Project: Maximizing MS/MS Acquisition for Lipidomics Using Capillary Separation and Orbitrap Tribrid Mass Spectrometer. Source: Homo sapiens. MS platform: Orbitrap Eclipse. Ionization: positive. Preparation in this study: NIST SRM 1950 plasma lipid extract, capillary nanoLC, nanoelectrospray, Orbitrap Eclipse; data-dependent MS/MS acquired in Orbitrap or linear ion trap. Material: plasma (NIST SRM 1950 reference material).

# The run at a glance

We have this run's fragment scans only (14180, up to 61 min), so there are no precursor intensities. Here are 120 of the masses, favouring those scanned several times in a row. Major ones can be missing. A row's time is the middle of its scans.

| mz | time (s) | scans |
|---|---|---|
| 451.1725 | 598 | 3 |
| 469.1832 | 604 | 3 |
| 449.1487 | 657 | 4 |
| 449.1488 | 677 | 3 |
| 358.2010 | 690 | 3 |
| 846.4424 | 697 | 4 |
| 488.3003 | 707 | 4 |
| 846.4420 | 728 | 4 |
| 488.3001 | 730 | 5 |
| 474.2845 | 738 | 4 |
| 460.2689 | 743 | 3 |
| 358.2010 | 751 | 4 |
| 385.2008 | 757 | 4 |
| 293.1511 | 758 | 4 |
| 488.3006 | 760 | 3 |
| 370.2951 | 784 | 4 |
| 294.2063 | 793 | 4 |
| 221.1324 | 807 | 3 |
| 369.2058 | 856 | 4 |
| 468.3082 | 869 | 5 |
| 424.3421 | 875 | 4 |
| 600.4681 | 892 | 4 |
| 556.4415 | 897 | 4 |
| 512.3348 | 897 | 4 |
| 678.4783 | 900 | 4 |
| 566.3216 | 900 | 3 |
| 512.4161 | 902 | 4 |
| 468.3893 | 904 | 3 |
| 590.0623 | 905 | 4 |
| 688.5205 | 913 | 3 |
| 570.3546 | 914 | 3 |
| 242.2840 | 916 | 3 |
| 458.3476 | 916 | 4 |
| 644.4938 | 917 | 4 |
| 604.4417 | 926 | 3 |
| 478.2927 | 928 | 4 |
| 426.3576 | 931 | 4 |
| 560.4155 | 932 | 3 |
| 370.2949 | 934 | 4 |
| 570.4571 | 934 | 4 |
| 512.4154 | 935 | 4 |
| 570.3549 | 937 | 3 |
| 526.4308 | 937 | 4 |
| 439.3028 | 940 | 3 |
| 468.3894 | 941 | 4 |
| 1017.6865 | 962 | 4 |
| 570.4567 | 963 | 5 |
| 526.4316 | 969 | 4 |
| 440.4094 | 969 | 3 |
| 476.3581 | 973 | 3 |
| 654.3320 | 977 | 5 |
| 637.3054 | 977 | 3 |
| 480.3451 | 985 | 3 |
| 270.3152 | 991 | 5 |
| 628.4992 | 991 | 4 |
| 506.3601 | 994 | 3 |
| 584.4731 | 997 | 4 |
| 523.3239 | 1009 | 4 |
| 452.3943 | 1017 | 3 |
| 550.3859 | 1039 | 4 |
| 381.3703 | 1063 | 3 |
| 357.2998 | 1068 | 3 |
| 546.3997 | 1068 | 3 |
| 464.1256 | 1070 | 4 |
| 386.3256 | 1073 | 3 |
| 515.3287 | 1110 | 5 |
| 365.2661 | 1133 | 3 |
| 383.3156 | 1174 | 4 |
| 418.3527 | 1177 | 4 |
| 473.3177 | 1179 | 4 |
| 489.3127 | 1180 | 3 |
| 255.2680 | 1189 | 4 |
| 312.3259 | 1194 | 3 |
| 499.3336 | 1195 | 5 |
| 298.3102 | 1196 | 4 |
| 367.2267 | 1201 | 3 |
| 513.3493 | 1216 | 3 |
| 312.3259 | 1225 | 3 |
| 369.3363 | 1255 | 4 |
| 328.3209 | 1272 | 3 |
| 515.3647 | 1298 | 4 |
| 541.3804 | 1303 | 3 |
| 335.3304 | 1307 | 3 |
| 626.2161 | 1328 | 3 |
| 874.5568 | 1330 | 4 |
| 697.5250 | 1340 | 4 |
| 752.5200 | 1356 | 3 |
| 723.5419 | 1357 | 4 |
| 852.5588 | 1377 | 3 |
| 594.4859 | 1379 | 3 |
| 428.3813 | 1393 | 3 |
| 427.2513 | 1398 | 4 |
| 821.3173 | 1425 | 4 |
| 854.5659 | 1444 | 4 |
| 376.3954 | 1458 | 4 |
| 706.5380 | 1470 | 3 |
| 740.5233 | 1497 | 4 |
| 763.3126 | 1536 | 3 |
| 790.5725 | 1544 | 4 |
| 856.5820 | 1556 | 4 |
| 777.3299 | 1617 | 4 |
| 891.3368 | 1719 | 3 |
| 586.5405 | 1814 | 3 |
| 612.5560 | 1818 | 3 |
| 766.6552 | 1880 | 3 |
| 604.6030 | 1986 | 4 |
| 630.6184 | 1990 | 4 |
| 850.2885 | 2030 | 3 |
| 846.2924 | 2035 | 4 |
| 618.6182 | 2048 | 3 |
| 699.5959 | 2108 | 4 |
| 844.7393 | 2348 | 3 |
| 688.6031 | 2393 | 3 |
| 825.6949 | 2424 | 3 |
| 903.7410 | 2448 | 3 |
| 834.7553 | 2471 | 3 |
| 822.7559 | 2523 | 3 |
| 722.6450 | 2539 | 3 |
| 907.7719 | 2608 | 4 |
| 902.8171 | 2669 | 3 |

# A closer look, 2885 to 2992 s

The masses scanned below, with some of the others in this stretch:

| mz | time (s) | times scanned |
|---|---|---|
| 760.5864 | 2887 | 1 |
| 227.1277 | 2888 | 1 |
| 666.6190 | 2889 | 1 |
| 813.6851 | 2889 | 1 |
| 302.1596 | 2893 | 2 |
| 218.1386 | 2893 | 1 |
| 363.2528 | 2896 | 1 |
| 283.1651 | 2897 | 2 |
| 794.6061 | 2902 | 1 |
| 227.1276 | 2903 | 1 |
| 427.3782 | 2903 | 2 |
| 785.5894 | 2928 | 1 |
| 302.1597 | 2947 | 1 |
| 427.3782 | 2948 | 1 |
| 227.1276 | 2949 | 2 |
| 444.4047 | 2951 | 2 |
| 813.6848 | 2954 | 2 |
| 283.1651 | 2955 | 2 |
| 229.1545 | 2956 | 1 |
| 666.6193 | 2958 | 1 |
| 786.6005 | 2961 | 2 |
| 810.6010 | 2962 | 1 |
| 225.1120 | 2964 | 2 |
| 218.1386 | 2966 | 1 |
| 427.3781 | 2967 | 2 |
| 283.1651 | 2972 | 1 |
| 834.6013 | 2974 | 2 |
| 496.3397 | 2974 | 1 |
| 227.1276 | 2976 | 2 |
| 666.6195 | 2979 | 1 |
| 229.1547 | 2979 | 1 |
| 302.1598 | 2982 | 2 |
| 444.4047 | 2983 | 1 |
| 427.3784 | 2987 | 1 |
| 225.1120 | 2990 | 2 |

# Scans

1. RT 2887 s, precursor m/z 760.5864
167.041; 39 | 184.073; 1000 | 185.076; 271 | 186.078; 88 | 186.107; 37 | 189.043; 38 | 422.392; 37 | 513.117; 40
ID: PC 34:1, C42H82NO8P, [M+H]+; phosphatidylcholine by its class-specific fragments.
Assigned peaks: 184.073: C5H15NO4P+

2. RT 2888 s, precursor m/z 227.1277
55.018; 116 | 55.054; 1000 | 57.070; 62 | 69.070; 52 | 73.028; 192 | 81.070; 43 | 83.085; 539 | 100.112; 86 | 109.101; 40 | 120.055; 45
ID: Ion C12H19O4+, likely [M+H]+ of C12H18O4; structure open. Confidence 0.97.
Chance of each structure for C12H18O4 [M+H]+: 1,6-Bis(acryloyloxy)hexane, C=CC(=O)OCCCCCCOC(=O)C=C: 48% | (3-methyl-5-prop-2-enoyloxypentyl) prop-2-enoate, C=CC(=O)OCCC(C)CCOC(=O)C=C: 7% | 2-prop-2-enoyloxyhexyl prop-2-enoate, C=CC(=O)OCC(CCCC)OC(=O)C=C: 4% | 5-prop-2-enoyloxyhexyl prop-2-enoate, C=CC(=O)OCCCCC(C)OC(=O)C=C: 4% | something else: 37%
Assigned peaks: 109.101: C8H13+ (C4H6O4 lost) | 83.085: C6H11+ (C6H8O4 lost) | 81.070: C6H9+ (C6H10O4 lost) | 73.028: C3H5O2+ (C9H14O2 lost) | 69.070: C5H9+ (C7H10O4 lost) | 57.070: C4H9+ (C8H10O4 lost) | 55.054: C4H7+ (C8H12O4 lost) | 55.018: C3H3O+ (C9H16O3 lost)

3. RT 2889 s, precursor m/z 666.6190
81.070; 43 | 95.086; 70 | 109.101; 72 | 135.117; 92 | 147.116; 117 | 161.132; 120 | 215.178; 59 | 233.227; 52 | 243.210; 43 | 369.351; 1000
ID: Level 3: CE 18:2 | C45H76O2 | [M+NH4]+.
Assigned peaks: 369.351: C27H45+ | 243.210: C18H27+ | 215.178: C16H23+ | 161.132: C12H17+ | 147.116: C11H15+ | 135.117: C10H15+ | 109.101: C8H13+ | 95.086: C7H11+ | 81.070: C6H9+

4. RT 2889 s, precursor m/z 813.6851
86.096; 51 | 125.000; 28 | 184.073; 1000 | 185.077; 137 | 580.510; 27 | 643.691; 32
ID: sphingomyelin; SM 42:2;O2; C47H93N2O6P; [M+H]+.
Assigned peaks: 184.073: C5H15NO4P+ | 86.096: C5H12N+

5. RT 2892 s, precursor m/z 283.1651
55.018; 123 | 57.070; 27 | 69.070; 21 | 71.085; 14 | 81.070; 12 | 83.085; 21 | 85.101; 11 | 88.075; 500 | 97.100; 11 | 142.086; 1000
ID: Tentative composition C14H23N2O4+. Confidence 0.74.
Assigned peaks: 142.086: C7H12NO2+ (C7H11NO2 lost) | 88.075: C4H10NO+ (C10H13NO3 lost) | 55.018: C3H3O+

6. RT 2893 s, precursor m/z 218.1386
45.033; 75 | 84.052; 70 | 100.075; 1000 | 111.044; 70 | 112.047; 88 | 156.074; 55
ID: The ion is C10H20NO4+. Confidence 1.00.
Assigned peaks: 111.044: C6H7O2+ | 100.075: C5H10NO+ (C5H10O3 lost) | 45.033: C2H5O+ (C8H15NO3 lost)

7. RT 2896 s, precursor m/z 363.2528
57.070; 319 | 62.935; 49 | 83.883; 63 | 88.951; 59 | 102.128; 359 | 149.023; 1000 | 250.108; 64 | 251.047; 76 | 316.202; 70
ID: The ion is C22H35O4+. Confidence 0.95.
Assigned peaks: 149.023: C8H5O3+ | 57.070: C4H9+

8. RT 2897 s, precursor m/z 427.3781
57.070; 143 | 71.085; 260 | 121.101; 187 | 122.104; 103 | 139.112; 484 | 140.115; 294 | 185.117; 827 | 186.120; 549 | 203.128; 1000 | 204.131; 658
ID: Ion C26H51O4+, likely [M+H]+ of C26H50O4; structure open. Confidence 0.99.
Chance of each structure for C26H50O4 [M+H]+: bis (2ethylhexyl) sebacate, CCCCC(CC)COC(=O)CCCCCCCCC(=O)OCC(CC)CCCC: 10% | Dioctyl sebacate, CCCCCCCCOC(=O)CCCCCCCCC(=O)OCCCCCCCC: 10% | bis(6-methylheptyl) decanedioate, CC(C)CCCCCOC(=O)CCCCCCCCC(=O)OCCCCCC(C)C: 3% | something else: 77%
Assigned peaks: 203.128: C10H19O4+ | 185.117: C10H17O3+ | 139.112: C9H15O+ | 121.101: C9H13+ | 71.085: C5H11+ | 57.070: C4H9+

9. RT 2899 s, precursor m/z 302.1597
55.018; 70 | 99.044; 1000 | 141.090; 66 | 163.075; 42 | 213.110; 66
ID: Ion C14H24NO6+, likely [M+NH4]+ of C14H20O6; structure open. Confidence 0.97.
Assigned peaks: 163.075: C10H11O2+ | 141.090: C8H13O2+ (C6H11NO4 lost) | 99.044: C5H7O2+ | 55.018: C3H3O+

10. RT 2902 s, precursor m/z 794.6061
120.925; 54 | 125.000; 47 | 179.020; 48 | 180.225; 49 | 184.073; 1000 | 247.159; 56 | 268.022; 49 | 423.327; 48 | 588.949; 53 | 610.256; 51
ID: [M+H]+ of PC O-38:5, C46H84NO7P (rule-based lipid annotation).
Assigned peaks: 184.073: C5H15NO4P+ | 125.000: C2H6O4P+

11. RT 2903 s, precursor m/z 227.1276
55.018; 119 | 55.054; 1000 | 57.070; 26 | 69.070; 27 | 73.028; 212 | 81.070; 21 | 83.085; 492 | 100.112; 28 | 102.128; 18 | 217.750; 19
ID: Ion C12H19O4+, likely [M+H]+ of C12H18O4; structure open. Confidence 0.99.
Chance of each structure for C12H18O4 [M+H]+: 1,6-Bis(acryloyloxy)hexane, C=CC(=O)OCCCCCCOC(=O)C=C: 49% | (3-methyl-5-prop-2-enoyloxypentyl) prop-2-enoate, C=CC(=O)OCCC(C)CCOC(=O)C=C: 7% | 2-prop-2-enoyloxyhexyl prop-2-enoate, C=CC(=O)OCC(CCCC)OC(=O)C=C: 4% | 5-prop-2-enoyloxyhexyl prop-2-enoate, C=CC(=O)OCCCCC(C)OC(=O)C=C: 4% | something else: 36%
Assigned peaks: 83.085: C6H11+ (C6H8O4 lost) | 73.028: C3H5O2+ (C9H14O2 lost) | 55.054: C4H7+ (C8H12O4 lost) | 55.018: C3H3O+ (C9H16O3 lost)

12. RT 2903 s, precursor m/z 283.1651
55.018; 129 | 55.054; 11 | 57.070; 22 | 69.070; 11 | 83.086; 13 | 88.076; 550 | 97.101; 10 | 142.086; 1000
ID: Tentative composition C14H23N2O4+. Confidence 0.74.
Assigned peaks: 142.086: C7H12NO2+ (C7H11NO2 lost) | 88.076: C4H10NO+ (C10H13NO3 lost) | 55.018: C3H3O+

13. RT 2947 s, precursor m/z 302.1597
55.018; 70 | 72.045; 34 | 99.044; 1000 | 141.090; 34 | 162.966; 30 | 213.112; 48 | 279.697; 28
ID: Ion C14H24NO6+, likely [M+NH4]+ of C14H20O6; structure open. Confidence 0.97.
Assigned peaks: 213.112: C11H17O4+ (C3H7NO2 lost) | 99.044: C5H7O2+ | 55.018: C3H3O+

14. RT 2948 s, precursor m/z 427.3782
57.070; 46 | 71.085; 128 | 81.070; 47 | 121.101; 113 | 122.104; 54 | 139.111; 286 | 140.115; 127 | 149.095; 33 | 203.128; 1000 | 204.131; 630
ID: Ion C26H51O4+, likely [M+H]+ of C26H50O4; structure open. Confidence 0.99.
Assigned peaks: 203.128: C10H19O4+ | 139.111: C9H15O+ | 121.101: C9H13+ | 81.070: C6H9+ | 71.085: C5H11+ | 57.070: C4H9+

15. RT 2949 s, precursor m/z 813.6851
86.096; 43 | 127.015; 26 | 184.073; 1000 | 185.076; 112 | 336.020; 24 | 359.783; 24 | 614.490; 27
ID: Level 3: SM 42:2;O2 | C47H93N2O6P | [M+H]+. Only the total of carbons and double bonds is known.
Assigned peaks: 184.073: C5H15NO4P+ | 86.096: C5H12N+

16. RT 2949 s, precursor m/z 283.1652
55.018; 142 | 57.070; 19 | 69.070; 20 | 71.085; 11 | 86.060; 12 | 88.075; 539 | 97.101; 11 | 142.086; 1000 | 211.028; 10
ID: Tentative composition C14H23N2O4+. Confidence 0.74.
Assigned peaks: 142.086: C7H12NO2+ (C7H11NO2 lost) | 88.075: C4H10NO+ (C10H13NO3 lost) | 55.018: C3H3O+

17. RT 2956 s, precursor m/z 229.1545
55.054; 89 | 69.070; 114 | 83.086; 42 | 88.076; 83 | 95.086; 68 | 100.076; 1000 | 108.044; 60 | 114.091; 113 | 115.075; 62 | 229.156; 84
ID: Tentative composition C11H21N2O3+. Confidence 0.81.
Assigned peaks: 229.156: C11H21N2O3+ (precursor) | 115.075: C6H11O2+ (C5H10N2O lost) | 114.091: C6H12NO+ (C5H9NO2 lost) | 108.044: C6H6NO+ | 100.076: C5H10NO+ (C6H11NO2 lost) | 95.086: C7H11+ (C4H10N2O3 lost) | 88.076: C4H10NO+ (C7H11NO2 lost) | 83.086: C6H11+ (C5H10N2O3 lost) | 69.070: C5H9+ (C6H12N2O3 lost) | 55.054: C4H7+ (C7H14N2O3 lost)

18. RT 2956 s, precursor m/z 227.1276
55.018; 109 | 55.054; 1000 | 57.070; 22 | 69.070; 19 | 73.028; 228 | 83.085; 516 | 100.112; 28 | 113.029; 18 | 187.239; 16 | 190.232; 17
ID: Ion C12H19O4+, likely [M+H]+ of C12H18O4; structure open. Confidence 0.99.
Chance of each structure for C12H18O4 [M+H]+: 1,6-Bis(acryloyloxy)hexane, C=CC(=O)OCCCCCCOC(=O)C=C: 49% | (3-methyl-5-prop-2-enoyloxypentyl) prop-2-enoate, C=CC(=O)OCCC(C)CCOC(=O)C=C: 7% | 2-prop-2-enoyloxyhexyl prop-2-enoate, C=CC(=O)OCC(CCCC)OC(=O)C=C: 4% | 5-prop-2-enoyloxyhexyl prop-2-enoate, C=CC(=O)OCCCCC(C)OC(=O)C=C: 4% | something else: 36%
Assigned peaks: 83.085: C6H11+ (C6H8O4 lost) | 73.028: C3H5O2+ (C9H14O2 lost) | 55.054: C4H7+ (C8H12O4 lost) | 55.018: C3H3O+ (C9H16O3 lost)

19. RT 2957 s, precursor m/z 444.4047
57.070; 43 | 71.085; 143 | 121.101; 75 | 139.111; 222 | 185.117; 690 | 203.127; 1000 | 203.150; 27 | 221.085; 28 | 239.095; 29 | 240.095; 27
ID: The ion is C26H54NO4+. Confidence 1.00.
Assigned peaks: 203.127: C10H19O4+ | 185.117: C10H17O3+ | 139.111: C9H15O+ | 121.101: C9H13+ | 71.085: C5H11+ | 57.070: C4H9+

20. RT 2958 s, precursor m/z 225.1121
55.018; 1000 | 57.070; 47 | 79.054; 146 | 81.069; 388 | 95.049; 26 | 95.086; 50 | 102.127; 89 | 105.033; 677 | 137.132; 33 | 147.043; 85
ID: The ion is C12H17O4+. Confidence 0.99.
Assigned peaks: 147.043: C9H7O2+ | 105.033: C7H5O+ (C5H12O3 lost) | 95.086: C7H11+ (C5H6O4 lost) | 81.069: C6H9+ (C6H8O4 lost) | 79.054: C6H7+ (C6H10O4 lost) | 57.070: C4H9+ (C8H8O4 lost) | 55.018: C3H3O+ (C9H14O3 lost)

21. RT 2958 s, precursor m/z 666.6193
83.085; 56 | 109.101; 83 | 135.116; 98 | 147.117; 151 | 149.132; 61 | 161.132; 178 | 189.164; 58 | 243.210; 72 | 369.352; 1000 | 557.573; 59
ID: Lipid: CE 18:2 (C45H76O2, [M+NH4]+).
Assigned peaks: 243.210: C18H27+ | 189.164: C14H21+ | 161.132: C12H17+ | 149.132: C11H17+ | 147.117: C11H15+ | 135.116: C10H15+ | 109.101: C8H13+ | 83.085: C6H11+

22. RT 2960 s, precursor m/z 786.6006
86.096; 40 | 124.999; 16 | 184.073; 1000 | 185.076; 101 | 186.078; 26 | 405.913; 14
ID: Lipid: PC 36:2 (C44H84NO8P, [M+H]+). Only the total of carbons and double bonds is known.
Assigned peaks: 184.073: C5H15NO4P+ | 86.096: C5H12N+

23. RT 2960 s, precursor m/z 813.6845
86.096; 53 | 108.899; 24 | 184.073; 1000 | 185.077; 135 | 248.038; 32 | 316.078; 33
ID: Level 3: SM 42:2;O2 | C47H93N2O6P | [M+H]+.
Assigned peaks: 184.073: C5H15NO4P+ | 86.096: C5H12N+

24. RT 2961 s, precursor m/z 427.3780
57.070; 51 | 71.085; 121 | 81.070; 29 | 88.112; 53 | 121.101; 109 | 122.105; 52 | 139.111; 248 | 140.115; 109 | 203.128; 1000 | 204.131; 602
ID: Ion C26H51O4+, likely [M+H]+ of C26H50O4; structure open. Confidence 0.99.
Assigned peaks: 203.128: C10H19O4+ | 139.111: C9H15O+ | 121.101: C9H13+ | 71.085: C5H11+ | 57.070: C4H9+

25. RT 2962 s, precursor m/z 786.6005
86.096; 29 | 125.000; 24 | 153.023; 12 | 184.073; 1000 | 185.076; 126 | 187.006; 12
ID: [M+H]+ of PC 36:2, C44H84NO8P (rule-based lipid annotation).
Assigned peaks: 184.073: C5H15NO4P+

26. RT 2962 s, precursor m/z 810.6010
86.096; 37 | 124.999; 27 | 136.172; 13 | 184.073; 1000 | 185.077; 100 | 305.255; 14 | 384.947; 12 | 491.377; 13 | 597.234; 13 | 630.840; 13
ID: Fragments are those of a phosphatidylcholine. Mass fits PC 38:4, C46H84NO8P, as [M+H]+.
Assigned peaks: 184.073: C5H15NO4P+

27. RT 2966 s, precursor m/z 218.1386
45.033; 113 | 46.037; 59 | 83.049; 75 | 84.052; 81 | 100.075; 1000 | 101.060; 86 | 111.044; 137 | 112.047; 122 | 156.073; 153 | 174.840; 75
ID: The ion is C10H20NO4+. Confidence 1.00.
Assigned peaks: 111.044: C6H7O2+ | 101.060: C5H9O2+ (C5H11NO2 lost) | 100.075: C5H10NO+ (C5H10O3 lost) | 83.049: C5H7O+ (C5H13NO3 lost) | 45.033: C2H5O+ (C8H15NO3 lost)

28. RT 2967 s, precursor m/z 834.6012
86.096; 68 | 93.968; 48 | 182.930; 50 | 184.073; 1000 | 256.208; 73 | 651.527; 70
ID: Fragments are those of a phosphatidylcholine. Mass fits PC 40:6, C48H84NO8P, as [M+H]+.
Assigned peaks: 184.073: C5H15NO4P+ | 86.096: C5H12N+

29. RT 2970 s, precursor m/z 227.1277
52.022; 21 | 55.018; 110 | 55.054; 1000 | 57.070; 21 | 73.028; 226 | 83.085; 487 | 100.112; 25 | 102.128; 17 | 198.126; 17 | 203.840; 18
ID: Ion C12H19O4+, likely [M+H]+ of C12H18O4; structure open. Confidence 0.99.
Chance of each structure for C12H18O4 [M+H]+: 1,6-Bis(acryloyloxy)hexane, C=CC(=O)OCCCCCCOC(=O)C=C: 49% | (3-methyl-5-prop-2-enoyloxypentyl) prop-2-enoate, C=CC(=O)OCCC(C)CCOC(=O)C=C: 7% | 2-prop-2-enoyloxyhexyl prop-2-enoate, C=CC(=O)OCC(CCCC)OC(=O)C=C: 4% | 5-prop-2-enoyloxyhexyl prop-2-enoate, C=CC(=O)OCCCCC(C)OC(=O)C=C: 4% | something else: 36%
Assigned peaks: 83.085: C6H11+ (C6H8O4 lost) | 73.028: C3H5O2+ (C9H14O2 lost) | 55.054: C4H7+ (C8H12O4 lost) | 55.018: C3H3O+ (C9H16O3 lost)

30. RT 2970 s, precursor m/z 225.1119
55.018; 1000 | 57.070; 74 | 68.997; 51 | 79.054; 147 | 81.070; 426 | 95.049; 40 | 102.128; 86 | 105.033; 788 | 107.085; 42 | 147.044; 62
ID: The ion is C12H17O4+. Confidence 0.99.
Assigned peaks: 147.044: C9H7O2+ | 107.085: C8H11+ (C4H6O4 lost) | 105.033: C7H5O+ (C5H12O3 lost) | 81.070: C6H9+ (C6H8O4 lost) | 79.054: C6H7+ (C6H10O4 lost) | 68.997: C3HO2+ (C9H16O2 lost) | 57.070: C4H9+ (C8H8O4 lost) | 55.018: C3H3O+ (C9H14O3 lost)

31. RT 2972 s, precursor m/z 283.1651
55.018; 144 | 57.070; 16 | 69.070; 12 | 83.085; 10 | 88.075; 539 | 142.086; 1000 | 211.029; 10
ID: Tentative composition C14H23N2O4+. Confidence 0.74.
Assigned peaks: 142.086: C7H12NO2+ (C7H11NO2 lost) | 88.075: C4H10NO+ (C10H13NO3 lost) | 55.018: C3H3O+

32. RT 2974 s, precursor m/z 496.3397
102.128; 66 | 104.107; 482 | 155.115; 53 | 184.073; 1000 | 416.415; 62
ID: Fragments are those of a lysophosphatidylcholine. Mass fits LPC 16:0, C24H50NO7P, as [M+H]+.
Assigned peaks: 184.073: C5H15NO4P+ | 104.107: C5H14NO+ | 102.128: C6H16N+

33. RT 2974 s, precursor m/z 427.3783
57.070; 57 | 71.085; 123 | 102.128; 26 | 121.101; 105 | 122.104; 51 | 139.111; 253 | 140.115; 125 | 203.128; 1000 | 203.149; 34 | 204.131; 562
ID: Ion C26H51O4+, likely [M+H]+ of C26H50O4; structure open. Confidence 0.99.
Assigned peaks: 203.128: C10H19O4+ | 139.111: C9H15O+ | 121.101: C9H13+ | 71.085: C5H11+ | 57.070: C4H9+

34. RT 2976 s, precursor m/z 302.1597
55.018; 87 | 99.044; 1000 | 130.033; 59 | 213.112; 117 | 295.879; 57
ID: Ion C14H24NO6+, likely [M+NH4]+ of C14H20O6; structure open. Confidence 0.96.
Assigned peaks: 213.112: C11H17O4+ (C3H7NO2 lost) | 99.044: C5H7O2+ | 55.018: C3H3O+

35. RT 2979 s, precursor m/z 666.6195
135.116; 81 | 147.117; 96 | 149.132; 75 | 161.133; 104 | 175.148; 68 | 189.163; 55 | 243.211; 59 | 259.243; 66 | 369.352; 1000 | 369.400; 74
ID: Level 3: CE 18:2 | C45H76O2 | [M+NH4]+.
Assigned peaks: 369.352: C27H45+ | 243.211: C18H27+ | 189.163: C14H21+ | 175.148: C13H19+ | 161.133: C12H17+ | 149.132: C11H17+ | 147.117: C11H15+ | 135.116: C10H15+

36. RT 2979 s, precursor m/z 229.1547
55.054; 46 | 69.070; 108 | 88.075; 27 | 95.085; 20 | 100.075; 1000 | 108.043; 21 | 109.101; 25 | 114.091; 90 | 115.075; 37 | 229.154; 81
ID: Tentative composition C11H21N2O3+. Confidence 0.81.
Assigned peaks: 229.154: C11H21N2O3+ (precursor) | 114.091: C6H12NO+ (C5H9NO2 lost) | 100.075: C5H10NO+ (C6H11NO2 lost) | 69.070: C5H9+ (C6H12N2O3 lost) | 55.054: C4H7+ (C7H14N2O3 lost)

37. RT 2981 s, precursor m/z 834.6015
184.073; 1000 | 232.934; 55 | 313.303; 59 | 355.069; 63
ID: Ion C48H85NO8P+, likely [M+H]+ of C48H84NO8P; structure open. Confidence 0.93.
Assigned peaks: 184.073: C5H15NO4P+

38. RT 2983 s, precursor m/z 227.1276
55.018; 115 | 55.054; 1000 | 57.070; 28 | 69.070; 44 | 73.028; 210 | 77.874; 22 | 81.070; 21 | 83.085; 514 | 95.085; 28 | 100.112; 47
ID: Ion C12H19O4+, likely [M+H]+ of C12H18O4; structure open. Confidence 0.99.
Chance of each structure for C12H18O4 [M+H]+: 1,6-Bis(acryloyloxy)hexane, C=CC(=O)OCCCCCCOC(=O)C=C: 49% | (3-methyl-5-prop-2-enoyloxypentyl) prop-2-enoate, C=CC(=O)OCCC(C)CCOC(=O)C=C: 7% | 2-prop-2-enoyloxyhexyl prop-2-enoate, C=CC(=O)OCC(CCCC)OC(=O)C=C: 4% | 5-prop-2-enoyloxyhexyl prop-2-enoate, C=CC(=O)OCCCCC(C)OC(=O)C=C: 4% | something else: 36%
Assigned peaks: 83.085: C6H11+ (C6H8O4 lost) | 73.028: C3H5O2+ (C9H14O2 lost) | 69.070: C5H9+ (C7H10O4 lost) | 55.054: C4H7+ (C8H12O4 lost) | 55.018: C3H3O+ (C9H16O3 lost)

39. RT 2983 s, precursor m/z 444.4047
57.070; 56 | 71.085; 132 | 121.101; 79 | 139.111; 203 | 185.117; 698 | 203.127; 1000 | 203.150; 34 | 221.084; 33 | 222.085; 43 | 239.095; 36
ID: Ion C26H54NO4+, likely [M+NH4]+ of C26H50O4; structure open. Confidence 0.96. Likely class: Fatty Acyls.
Chance of each structure for C26H50O4 [M+NH4]+: bis (2ethylhexyl) sebacate, CCCCC(CC)COC(=O)CCCCCCCCC(=O)OCC(CC)CCCC: 22% | Dioctyl sebacate, CCCCCCCCOC(=O)CCCCCCCCC(=O)OCCCCCCCC: 8% | something else: 70%
Assigned peaks: 203.127: C10H19O4+ | 185.117: C10H17O3+ | 139.111: C9H15O+ | 121.101: C9H13+ | 71.085: C5H11+ | 57.070: C4H9+

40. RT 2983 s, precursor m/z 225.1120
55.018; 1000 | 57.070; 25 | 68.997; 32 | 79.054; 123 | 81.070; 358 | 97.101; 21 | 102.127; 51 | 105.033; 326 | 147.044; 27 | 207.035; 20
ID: The ion is C12H17O4+. Confidence 0.99.
Assigned peaks: 105.033: C7H5O+ (C5H12O3 lost) | 81.070: C6H9+ (C6H8O4 lost) | 79.054: C6H7+ (C6H10O4 lost) | 55.018: C3H3O+ (C9H14O3 lost)

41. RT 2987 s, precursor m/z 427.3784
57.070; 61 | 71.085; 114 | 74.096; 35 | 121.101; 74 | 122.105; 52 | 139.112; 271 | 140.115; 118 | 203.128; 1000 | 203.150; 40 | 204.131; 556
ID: Ion C26H51O4+, likely [M+H]+ of C26H50O4; structure open. Confidence 0.99. Likely class: Fatty Acyls.
Assigned peaks: 203.128: C10H19O4+ | 139.112: C9H15O+ | 121.101: C9H13+ | 71.085: C5H11+ | 57.070: C4H9+

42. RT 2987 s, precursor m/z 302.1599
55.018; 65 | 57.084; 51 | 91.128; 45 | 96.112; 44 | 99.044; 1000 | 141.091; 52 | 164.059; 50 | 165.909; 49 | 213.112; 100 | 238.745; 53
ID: Ion C14H24NO6+, likely [M+NH4]+ of C14H20O6; structure open. Confidence 0.95.
Assigned peaks: 213.112: C11H17O4+ (C3H7NO2 lost) | 141.091: C8H13O2+ (C6H11NO4 lost) | 99.044: C5H7O2+ | 55.018: C3H3O+

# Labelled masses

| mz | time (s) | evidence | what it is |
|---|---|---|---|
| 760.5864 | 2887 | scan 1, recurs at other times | PC 34:1, C42H82NO8P [M+H]+ (perhaps background, or a peak's tail) |
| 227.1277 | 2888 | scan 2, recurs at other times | probably C12H18O4 [M+H]+ (perhaps background, or a peak's tail) |
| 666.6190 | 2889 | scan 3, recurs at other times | CE 18:2, C45H76O2 [M+NH4]+ (perhaps background, or a peak's tail) |
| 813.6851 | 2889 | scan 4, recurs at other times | SM 42:2;O2, C47H93N2O6P [M+H]+ (perhaps background, or a peak's tail) |
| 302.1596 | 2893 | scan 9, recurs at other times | probably C14H20O6 [M+NH4]+ (perhaps background, or a peak's tail) |
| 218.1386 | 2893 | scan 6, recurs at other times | C10H20NO4+ (perhaps background, or a peak's tail) |
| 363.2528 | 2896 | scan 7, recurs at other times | C22H35O4+ (perhaps background, or a peak's tail) |
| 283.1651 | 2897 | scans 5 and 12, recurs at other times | tentatively C14H23N2O4+ (perhaps background, or a peak's tail) |
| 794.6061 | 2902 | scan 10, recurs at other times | PC O-38:5, C46H84NO7P [M+H]+ (perhaps background, or a peak's tail) |
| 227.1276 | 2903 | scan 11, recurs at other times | probably C12H18O4 [M+H]+ (perhaps background, or a peak's tail) |
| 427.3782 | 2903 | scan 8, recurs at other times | probably C26H50O4 [M+H]+ (perhaps background, or a peak's tail) |
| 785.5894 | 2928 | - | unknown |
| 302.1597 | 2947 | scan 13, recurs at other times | probably C14H20O6 [M+NH4]+ (perhaps background, or a peak's tail) |
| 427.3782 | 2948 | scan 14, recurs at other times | probably C26H50O4 [M+H]+ (perhaps background, or a peak's tail) |
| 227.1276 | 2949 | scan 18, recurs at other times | probably C12H18O4 [M+H]+ (perhaps background, or a peak's tail) |
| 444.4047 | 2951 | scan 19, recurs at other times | C26H54NO4+ (perhaps background, or a peak's tail) |
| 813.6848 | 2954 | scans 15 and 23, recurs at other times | SM 42:2;O2, C47H93N2O6P [M+H]+ (perhaps background, or a peak's tail) |
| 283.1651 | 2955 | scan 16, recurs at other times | tentatively C14H23N2O4+ (perhaps background, or a peak's tail) |
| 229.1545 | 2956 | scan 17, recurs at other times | tentatively C11H21N2O3+ (perhaps background, or a peak's tail) |
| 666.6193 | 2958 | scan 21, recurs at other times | CE 18:2, C45H76O2 [M+NH4]+ (perhaps background, or a peak's tail) |
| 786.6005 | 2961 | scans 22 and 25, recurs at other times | PC 36:2, C44H84NO8P [M+H]+ (perhaps background, or a peak's tail) |
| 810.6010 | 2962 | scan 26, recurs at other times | PC 38:4, C46H84NO8P [M+H]+ (perhaps background, or a peak's tail) |
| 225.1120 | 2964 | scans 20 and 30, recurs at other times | C12H17O4+ (perhaps background, or a peak's tail) |
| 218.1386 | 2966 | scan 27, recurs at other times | C10H20NO4+ (perhaps background, or a peak's tail) |
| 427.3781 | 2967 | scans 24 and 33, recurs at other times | probably C26H50O4 [M+H]+ (perhaps background, or a peak's tail) |
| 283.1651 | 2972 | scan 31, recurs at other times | tentatively C14H23N2O4+ (perhaps background, or a peak's tail) |
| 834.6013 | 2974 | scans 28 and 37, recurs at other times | PC 40:6, C48H84NO8P [M+H]+ (perhaps background, or a peak's tail) |
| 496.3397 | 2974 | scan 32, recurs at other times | LPC 16:0, C24H50NO7P [M+H]+ (perhaps background, or a peak's tail) |
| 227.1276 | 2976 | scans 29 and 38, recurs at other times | probably C12H18O4 [M+H]+ (perhaps background, or a peak's tail) |
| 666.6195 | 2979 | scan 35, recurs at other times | CE 18:2, C45H76O2 [M+NH4]+ (perhaps background, or a peak's tail) |
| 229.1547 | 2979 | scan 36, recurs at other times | tentatively C11H21N2O3+ (perhaps background, or a peak's tail) |
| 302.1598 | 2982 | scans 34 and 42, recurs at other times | probably C14H20O6 [M+NH4]+ (perhaps background, or a peak's tail) |
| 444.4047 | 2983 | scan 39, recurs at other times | probably C26H50O4 [M+NH4]+ (perhaps background, or a peak's tail) |
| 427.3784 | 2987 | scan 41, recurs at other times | probably C26H50O4 [M+H]+ (perhaps background, or a peak's tail) |
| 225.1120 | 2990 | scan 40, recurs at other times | C12H17O4+ (perhaps background, or a peak's tail) |